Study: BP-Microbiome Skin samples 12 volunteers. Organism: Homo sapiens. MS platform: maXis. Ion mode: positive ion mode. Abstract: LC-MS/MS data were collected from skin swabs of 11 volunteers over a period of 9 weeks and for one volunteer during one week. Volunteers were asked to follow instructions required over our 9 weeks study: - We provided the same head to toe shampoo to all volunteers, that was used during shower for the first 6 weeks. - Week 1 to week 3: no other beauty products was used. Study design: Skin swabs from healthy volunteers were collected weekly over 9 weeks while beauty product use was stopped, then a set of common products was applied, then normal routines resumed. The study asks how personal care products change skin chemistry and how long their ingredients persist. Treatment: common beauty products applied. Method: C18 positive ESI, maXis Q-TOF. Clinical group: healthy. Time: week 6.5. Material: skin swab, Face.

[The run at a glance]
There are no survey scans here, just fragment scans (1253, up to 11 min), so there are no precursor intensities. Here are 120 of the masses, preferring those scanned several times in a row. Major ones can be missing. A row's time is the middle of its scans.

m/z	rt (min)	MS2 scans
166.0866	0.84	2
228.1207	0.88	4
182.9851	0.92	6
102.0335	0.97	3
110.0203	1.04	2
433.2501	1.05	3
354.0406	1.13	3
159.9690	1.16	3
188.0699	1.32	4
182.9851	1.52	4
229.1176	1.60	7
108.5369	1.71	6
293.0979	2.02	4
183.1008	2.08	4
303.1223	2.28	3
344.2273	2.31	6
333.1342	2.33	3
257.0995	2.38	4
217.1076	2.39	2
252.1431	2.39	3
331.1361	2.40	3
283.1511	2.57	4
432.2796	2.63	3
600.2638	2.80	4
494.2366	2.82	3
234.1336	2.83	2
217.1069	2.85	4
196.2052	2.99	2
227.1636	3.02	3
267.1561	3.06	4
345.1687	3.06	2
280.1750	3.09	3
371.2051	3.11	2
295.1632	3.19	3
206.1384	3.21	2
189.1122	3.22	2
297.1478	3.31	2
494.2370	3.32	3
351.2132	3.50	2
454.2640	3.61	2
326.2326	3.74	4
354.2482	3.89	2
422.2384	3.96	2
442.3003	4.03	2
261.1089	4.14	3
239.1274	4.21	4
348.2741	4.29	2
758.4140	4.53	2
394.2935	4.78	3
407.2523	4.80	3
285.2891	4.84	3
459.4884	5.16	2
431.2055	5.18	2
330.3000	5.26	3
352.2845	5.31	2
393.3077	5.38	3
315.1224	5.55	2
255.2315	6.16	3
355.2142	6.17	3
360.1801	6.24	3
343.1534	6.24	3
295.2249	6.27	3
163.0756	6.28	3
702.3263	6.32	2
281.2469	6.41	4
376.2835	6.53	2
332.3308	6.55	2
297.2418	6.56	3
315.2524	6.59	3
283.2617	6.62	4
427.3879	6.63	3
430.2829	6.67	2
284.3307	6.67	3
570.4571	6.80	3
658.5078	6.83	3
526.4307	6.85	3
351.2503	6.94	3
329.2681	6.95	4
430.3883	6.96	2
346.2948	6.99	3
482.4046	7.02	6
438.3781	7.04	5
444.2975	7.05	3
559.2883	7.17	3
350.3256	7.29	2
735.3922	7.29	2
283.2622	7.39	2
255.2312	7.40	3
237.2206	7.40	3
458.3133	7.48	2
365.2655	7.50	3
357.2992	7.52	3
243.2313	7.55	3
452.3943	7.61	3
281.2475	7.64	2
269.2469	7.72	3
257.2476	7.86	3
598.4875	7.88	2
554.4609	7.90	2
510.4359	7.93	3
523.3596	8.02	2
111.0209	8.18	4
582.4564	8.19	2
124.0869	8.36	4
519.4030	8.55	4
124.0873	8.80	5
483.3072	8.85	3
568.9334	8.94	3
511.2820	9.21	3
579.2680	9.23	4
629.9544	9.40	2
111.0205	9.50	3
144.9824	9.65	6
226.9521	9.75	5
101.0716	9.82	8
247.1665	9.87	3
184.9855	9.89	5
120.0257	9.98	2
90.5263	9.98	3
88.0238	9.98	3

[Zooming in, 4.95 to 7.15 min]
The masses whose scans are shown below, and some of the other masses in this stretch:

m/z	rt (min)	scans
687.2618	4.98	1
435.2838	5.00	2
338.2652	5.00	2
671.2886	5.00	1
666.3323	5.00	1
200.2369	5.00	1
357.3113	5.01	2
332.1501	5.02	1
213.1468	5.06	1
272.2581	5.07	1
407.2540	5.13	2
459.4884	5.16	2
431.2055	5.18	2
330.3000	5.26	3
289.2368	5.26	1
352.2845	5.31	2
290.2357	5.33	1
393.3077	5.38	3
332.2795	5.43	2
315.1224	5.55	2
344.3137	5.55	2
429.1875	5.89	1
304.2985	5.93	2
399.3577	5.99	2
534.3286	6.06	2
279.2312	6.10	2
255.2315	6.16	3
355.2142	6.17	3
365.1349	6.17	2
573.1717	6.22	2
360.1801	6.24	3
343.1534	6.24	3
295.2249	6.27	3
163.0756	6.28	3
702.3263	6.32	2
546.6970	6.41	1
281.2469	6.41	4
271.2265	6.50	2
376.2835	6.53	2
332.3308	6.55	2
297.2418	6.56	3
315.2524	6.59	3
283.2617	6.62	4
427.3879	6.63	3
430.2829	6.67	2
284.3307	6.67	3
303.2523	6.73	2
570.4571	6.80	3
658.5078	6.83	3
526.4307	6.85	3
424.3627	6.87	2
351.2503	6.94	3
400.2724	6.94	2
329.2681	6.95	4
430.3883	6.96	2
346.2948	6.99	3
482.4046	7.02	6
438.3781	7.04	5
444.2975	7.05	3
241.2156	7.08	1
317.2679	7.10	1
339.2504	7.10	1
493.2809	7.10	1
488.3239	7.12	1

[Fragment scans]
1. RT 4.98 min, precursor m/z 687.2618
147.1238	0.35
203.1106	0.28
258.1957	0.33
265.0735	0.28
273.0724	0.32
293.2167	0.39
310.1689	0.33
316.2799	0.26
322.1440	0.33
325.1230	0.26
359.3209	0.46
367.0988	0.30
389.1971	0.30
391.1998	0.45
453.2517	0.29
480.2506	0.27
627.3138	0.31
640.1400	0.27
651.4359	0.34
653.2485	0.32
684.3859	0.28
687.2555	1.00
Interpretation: Tentative composition C30H48KO15+. Another ion of the same compound would help confirm this.

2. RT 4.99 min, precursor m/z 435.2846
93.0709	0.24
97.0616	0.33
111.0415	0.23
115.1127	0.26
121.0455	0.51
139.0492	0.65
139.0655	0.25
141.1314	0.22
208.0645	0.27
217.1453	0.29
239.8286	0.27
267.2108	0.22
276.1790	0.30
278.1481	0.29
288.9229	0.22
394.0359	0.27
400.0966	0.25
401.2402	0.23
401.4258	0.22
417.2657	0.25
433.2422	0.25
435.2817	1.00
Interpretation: Small ions: 115.1127 C7H15O+, 93.0709 C7H9+.

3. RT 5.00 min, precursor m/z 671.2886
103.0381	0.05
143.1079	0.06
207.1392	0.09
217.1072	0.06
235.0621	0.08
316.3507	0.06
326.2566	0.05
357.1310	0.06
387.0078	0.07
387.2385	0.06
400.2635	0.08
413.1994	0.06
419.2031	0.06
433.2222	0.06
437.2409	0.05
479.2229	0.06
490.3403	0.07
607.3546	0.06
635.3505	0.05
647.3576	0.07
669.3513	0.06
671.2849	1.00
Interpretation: Tentative composition C30H48NaO15+. Another ion of the same compound would help confirm this.

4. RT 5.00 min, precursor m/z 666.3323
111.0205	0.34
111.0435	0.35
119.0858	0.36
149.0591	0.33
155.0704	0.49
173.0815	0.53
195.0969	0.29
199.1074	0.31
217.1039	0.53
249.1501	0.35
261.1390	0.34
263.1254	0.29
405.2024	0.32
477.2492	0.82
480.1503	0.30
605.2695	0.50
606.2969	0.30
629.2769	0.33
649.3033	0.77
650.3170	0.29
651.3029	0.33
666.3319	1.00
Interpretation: Neutral losses: NH3 to 649.3033. Ion formula C30H52NO15+; adduct and structure open. This scan alone may not settle the call.

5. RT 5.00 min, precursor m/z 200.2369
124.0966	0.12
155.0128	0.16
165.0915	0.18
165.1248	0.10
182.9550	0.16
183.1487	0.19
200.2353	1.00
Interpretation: Tentative composition C13H30N+.

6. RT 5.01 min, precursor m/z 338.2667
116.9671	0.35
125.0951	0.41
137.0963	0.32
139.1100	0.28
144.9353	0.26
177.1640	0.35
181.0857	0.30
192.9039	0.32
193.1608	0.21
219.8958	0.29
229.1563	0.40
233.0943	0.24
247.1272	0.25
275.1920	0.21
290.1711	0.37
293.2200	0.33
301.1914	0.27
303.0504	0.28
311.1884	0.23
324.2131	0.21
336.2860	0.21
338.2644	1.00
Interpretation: Tentative composition C18H37NNaO3+. Another ion of the same compound would help confirm this. Much of the strong signal is not assigned to this ion.

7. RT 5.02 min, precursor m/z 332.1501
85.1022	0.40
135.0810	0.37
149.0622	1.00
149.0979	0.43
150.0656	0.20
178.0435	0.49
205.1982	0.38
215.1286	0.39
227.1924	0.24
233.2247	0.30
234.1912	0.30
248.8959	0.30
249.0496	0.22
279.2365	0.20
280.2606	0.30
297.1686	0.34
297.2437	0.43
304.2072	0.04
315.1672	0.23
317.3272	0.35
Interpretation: Tentative composition C18H22NO5+. This scan alone may not settle the call. Much of the strong signal is not assigned to this ion.

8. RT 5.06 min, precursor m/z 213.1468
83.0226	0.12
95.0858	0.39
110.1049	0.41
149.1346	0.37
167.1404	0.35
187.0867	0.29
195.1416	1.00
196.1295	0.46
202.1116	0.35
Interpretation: Neutral losses: CH2O2 to 167.1404. Ion formula C12H21O3+; adduct and structure open. This scan alone may not settle the call. Much of the strong signal is not assigned to this ion.

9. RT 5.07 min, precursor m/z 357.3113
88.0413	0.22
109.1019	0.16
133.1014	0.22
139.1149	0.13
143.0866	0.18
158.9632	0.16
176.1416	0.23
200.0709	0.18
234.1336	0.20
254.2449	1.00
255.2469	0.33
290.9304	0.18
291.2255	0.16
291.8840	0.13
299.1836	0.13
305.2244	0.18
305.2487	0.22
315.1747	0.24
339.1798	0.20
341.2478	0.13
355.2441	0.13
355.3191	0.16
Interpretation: Fragments: 176.1416 C12H18N+, 143.0866 C11H11+, 133.1014 C10H13+, 109.1019 C8H13+. Tentative composition C20H41N2O3+. Much of the strong signal is not assigned to this ion.

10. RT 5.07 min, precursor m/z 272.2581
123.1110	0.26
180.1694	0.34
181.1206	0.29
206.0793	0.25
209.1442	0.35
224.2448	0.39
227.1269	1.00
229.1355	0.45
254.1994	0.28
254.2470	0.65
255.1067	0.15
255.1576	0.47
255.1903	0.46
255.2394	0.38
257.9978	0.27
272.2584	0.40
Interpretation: Neutral losses: H2O to 254.2470. Tentative composition C16H34NO2+. Much of the strong signal is not assigned to this ion.

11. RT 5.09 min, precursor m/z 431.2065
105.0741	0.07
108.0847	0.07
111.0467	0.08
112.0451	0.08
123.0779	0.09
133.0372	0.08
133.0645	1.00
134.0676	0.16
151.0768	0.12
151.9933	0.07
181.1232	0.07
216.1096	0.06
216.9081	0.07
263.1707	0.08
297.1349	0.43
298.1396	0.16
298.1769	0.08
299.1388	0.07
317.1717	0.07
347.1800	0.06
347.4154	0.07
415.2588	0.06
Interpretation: Fragment formulas: 317.1717 C19H25O4+, 297.1349 C15H21O6+, 181.1232 C11H17O2+, 133.0645 C9H9O+. Tentative composition C24H31O7+. (p = 0.61)

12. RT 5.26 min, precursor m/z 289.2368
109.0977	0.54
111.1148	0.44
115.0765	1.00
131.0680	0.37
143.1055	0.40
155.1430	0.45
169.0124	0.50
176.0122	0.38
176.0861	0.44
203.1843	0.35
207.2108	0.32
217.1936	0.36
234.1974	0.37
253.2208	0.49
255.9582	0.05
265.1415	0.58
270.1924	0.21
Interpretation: Fragments: 155.1430 C10H19O+, 115.0765 C6H11O2+. Tentative composition C16H33O4+. Much of the strong signal is not assigned to this ion.

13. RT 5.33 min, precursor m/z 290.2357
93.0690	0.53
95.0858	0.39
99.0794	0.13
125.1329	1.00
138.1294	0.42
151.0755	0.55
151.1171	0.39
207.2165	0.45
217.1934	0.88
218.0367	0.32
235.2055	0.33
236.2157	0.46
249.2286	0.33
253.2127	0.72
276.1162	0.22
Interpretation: Small ions: 125.1329 C9H17+.

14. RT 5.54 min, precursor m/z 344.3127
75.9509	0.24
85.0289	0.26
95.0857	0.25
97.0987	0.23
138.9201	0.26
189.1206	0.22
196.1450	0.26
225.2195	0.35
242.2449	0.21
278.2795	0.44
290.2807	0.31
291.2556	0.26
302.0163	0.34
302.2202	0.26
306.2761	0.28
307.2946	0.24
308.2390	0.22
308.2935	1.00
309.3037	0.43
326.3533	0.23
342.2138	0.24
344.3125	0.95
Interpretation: Neutral losses: 3 H2O to 290.2807. Ion formula C20H42NO3+; adduct and structure open. This scan alone may not settle the call.

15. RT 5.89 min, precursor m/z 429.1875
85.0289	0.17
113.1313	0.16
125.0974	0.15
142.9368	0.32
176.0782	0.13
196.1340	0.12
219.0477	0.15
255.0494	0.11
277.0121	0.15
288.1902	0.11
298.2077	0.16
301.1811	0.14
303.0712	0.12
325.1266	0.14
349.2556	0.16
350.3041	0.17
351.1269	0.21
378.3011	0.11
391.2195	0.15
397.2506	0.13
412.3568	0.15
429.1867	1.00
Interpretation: Small ions: 125.0974 C8H13O+, 113.1313 C8H17+, 85.0289 C4H5O2+.

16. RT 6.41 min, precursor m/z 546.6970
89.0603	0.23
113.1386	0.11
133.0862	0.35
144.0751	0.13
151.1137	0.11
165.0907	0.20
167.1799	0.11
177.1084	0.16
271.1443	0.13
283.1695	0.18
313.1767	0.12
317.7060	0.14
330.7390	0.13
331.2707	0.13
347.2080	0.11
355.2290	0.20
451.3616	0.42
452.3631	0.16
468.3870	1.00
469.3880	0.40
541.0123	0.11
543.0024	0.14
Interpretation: Small ions: 167.1799 C12H23+, 144.0751 C5H10N3O2+, 89.0603 C4H9O2+. Often a marker: 89.0603 (polyethylene glycol unit); isomers are possible.

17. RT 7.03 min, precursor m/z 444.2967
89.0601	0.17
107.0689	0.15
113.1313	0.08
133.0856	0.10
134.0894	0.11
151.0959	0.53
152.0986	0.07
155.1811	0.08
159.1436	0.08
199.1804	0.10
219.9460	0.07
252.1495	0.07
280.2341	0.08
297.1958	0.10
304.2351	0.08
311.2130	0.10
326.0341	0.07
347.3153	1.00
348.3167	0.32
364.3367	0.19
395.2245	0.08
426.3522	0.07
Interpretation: Neutral losses: SO3 to 364.3367. Likely formula C20H42O7S ([M+NH4]+, ion C20H46NO7S+). (p = 0.91). Likely class: Organic sulfuric acids and derivatives. This scan alone may not settle the call.
Candidates for C20H42O7S [M+NH4]+, with the chance of each: 2-[2-(2-tetradecoxyethoxy)ethoxy]ethyl hydrogen sulfate, CCCCCCCCCCCCCCOCCOCCOCCOS(=O)(=O)O 45%; none of these 55%

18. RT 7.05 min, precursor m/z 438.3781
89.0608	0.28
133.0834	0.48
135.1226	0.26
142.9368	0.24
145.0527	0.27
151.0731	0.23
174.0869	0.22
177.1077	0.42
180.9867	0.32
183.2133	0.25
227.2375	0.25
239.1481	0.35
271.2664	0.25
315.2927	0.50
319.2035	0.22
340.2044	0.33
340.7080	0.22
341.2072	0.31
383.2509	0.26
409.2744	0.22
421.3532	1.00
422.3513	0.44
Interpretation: Neutral losses: NH3 to 421.3532. Ion formula C23H52NO6+; adduct and structure open. This scan alone may not settle the call. Much of the strong signal is not assigned to this ion.

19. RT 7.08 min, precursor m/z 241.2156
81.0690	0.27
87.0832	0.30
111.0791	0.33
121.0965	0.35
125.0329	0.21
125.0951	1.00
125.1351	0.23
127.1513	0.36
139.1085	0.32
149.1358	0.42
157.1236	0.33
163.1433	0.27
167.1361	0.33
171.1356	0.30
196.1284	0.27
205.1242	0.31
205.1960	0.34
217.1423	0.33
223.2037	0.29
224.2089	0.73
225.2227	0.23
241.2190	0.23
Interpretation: Neutral losses: H2O to 223.2037. Peaks explained: 205.1960 C15H25+, 157.1236 C9H17O2+, 125.0951 C8H13O+. Likely formula C15H28O2 ([M+H]+, ion C15H29O2+). Much of the strong signal is not assigned to this ion.

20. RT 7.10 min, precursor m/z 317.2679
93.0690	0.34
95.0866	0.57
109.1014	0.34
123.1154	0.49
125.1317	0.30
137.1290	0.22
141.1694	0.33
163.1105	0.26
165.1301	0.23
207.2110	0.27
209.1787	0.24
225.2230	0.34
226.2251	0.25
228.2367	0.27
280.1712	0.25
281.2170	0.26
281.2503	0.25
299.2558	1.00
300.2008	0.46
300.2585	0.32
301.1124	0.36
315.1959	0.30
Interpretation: Neutral losses: H2O to 299.2558. Fragments: 299.2558 C18H35O3+, 225.2230 C15H29O+, 123.1154 C9H15+, 109.1014 C8H13+, 95.0866 C7H11+, 93.0690 C7H9+. Likely formula C18H36O4 ([M+H]+, ion C18H37O4+).

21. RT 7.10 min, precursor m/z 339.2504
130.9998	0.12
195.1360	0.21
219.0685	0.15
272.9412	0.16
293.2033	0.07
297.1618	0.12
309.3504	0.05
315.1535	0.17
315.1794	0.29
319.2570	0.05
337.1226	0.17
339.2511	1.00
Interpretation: Appears at about the same time as scan 20, and together they fit one molecule, C18H36O4, as [M+H]+ there and [M+Na]+ here. The ion is then C18H36NaO4+.

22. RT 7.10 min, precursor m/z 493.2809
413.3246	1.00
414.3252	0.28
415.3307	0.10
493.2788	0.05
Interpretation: Neutral losses: SO3 to 413.3246. Likely formula C22H46O8S ([M+Na]+, ion C22H46NaO8S+). (p = 0.80). Likely class: Organic sulfuric acids and derivatives.
Candidates for C22H46O8S [M+Na]+, with the chance of each: CCCCCCCCCCCCCCOCCOCCOCCOCCOS(=O)(=O)O 51%; none of these 49%

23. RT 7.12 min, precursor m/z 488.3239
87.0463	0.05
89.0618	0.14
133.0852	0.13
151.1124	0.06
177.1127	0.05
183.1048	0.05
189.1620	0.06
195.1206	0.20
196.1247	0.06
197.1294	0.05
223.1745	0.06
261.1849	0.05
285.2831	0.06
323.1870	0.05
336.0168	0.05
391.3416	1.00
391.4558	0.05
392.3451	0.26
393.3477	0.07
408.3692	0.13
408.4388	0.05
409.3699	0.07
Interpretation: Comes out with scan 22, and together they fit one molecule, C22H46O8S, as [M+Na]+ there and [M+NH4]+ here. Neutral losses: SO3 to 408.3692. [M+NH4]+ of C22H46O8S; a weak lead is CCCCCCCCCCCCCCOCCOCCOCCOCCOS(=O)(=O)O or something close to it. (p = 0.58) Likely class: Organic sulfuric acids and derivatives. This scan alone may not settle the call.

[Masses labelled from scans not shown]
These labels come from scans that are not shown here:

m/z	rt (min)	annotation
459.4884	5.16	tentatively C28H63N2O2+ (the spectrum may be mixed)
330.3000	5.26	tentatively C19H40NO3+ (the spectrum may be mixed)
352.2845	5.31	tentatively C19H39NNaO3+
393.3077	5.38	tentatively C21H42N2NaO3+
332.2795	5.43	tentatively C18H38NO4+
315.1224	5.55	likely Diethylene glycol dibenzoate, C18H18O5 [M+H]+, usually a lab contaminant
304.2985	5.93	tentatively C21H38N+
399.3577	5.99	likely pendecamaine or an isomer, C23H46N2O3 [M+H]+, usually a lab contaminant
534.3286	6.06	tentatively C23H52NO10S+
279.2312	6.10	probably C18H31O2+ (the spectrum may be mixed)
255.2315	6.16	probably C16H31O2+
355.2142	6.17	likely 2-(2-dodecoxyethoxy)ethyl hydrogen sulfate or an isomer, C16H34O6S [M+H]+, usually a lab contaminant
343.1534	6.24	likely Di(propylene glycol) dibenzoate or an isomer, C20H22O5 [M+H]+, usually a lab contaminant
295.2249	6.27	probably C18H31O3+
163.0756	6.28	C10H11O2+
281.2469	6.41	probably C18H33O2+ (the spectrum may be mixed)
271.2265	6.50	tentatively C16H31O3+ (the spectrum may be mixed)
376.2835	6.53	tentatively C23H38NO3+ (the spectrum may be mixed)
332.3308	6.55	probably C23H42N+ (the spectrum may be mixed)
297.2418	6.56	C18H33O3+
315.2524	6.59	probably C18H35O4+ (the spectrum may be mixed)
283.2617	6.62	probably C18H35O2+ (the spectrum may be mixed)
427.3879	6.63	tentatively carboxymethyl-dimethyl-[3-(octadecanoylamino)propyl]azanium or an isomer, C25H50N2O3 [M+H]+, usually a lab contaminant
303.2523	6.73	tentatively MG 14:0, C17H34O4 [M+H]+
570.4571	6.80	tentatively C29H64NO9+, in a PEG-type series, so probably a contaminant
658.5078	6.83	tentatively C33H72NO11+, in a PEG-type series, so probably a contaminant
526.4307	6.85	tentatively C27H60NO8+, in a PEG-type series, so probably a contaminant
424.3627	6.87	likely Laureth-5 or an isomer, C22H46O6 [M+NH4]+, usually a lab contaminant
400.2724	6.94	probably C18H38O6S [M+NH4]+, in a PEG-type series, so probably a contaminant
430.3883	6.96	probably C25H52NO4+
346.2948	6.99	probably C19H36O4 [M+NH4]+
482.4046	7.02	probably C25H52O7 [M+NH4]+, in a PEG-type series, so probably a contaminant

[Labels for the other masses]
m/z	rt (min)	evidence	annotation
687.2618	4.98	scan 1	tentatively C30H48KO15+
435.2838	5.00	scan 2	unassigned
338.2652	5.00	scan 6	tentatively C18H37NNaO3+ (the spectrum may be mixed)
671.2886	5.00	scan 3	tentatively C30H48NaO15+
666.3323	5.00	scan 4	probably C30H52NO15+
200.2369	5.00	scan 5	tentatively C13H30N+
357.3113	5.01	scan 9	tentatively C20H41N2O3+ (the spectrum may be mixed)
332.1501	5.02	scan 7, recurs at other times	tentatively C18H22NO5+ (the spectrum may be mixed) (perhaps background, or a peak's tail)
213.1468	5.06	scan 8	probably C12H21O3+ (the spectrum may be mixed)
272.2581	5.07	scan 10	tentatively C16H34NO2+ (the spectrum may be mixed)
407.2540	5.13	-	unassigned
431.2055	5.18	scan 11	tentatively C24H31O7+
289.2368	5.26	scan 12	tentatively C16H33O4+ (the spectrum may be mixed)
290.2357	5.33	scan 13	unassigned
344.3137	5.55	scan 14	probably C20H42NO3+
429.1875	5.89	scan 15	unassigned
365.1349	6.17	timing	probably [M+Na]+ of the molecule that gives 343.1534 (likely Di(propylene glycol) dibenzoate or an isomer), usually a lab contaminant
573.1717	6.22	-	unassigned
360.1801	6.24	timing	probably [M+NH4]+ of the molecule that gives 343.1534 (likely Di(propylene glycol) dibenzoate or an isomer), usually a lab contaminant
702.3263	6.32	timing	probably [2M+NH4]+ of the molecule that gives 343.1534 (likely Di(propylene glycol) dibenzoate or an isomer), usually a lab contaminant
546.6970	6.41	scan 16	unassigned
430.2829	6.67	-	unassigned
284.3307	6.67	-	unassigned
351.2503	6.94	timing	probably [M+Na]+ of the molecule that gives 346.2948 (C19H36O4)
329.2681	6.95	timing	probably [M+H]+ of the molecule that gives 346.2948 (C19H36O4)
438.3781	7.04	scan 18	probably C23H52NO6+ (the spectrum may be mixed), in a PEG-type series, so probably a contaminant
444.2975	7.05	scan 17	probably C20H42O7S [M+NH4]+, in a PEG-type series, so probably a contaminant
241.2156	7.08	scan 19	probably C15H28O2 [M+H]+ (the spectrum may be mixed)
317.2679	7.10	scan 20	probably C18H36O4 [M+H]+
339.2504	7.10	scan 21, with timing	probably [M+Na]+ of the molecule that gives 317.2679 (C18H36O4)
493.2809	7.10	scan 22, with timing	probably [M+Na]+ of the molecule that gives 488.3239 (tentatively CCCCCCCCCCCCCCOCCOCCOCCOCCOS(=O)(=O)O or an isomer), usually a lab contaminant
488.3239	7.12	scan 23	tentatively CCCCCCCCCCCCCCOCCOCCOCCOCCOS(=O)(=O)O or an isomer, C22H46O8S [M+NH4]+, usually a lab contaminant

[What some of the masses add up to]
- At 6.24 min, 4 masses probably come from one molecule, likely Di(propylene glycol) dibenzoate or an isomer (C20H22O5), usually a lab contaminant: 343.1534 [M+H]+, 365.1349 [M+Na]+, 360.1801 [M+NH4]+ and 702.3263 [2M+NH4]+.
- At 6.99 min, 3 masses probably come from one molecule, C19H36O4: 346.2948 [M+NH4]+, 329.2681 [M+H]+ and 351.2503 [M+Na]+.
- At 7.10 min, 2 masses probably come from one molecule, C18H36O4: 317.2679 [M+H]+ and 339.2504 [M+Na]+.
- At 7.12 min, 2 masses probably come from one molecule, tentatively CCCCCCCCCCCCCCOCCOCCOCCOCCOS(=O)(=O)O or an isomer (C22H46O8S), usually a lab contaminant: 488.3239 [M+NH4]+ and 493.2809 [M+Na]+.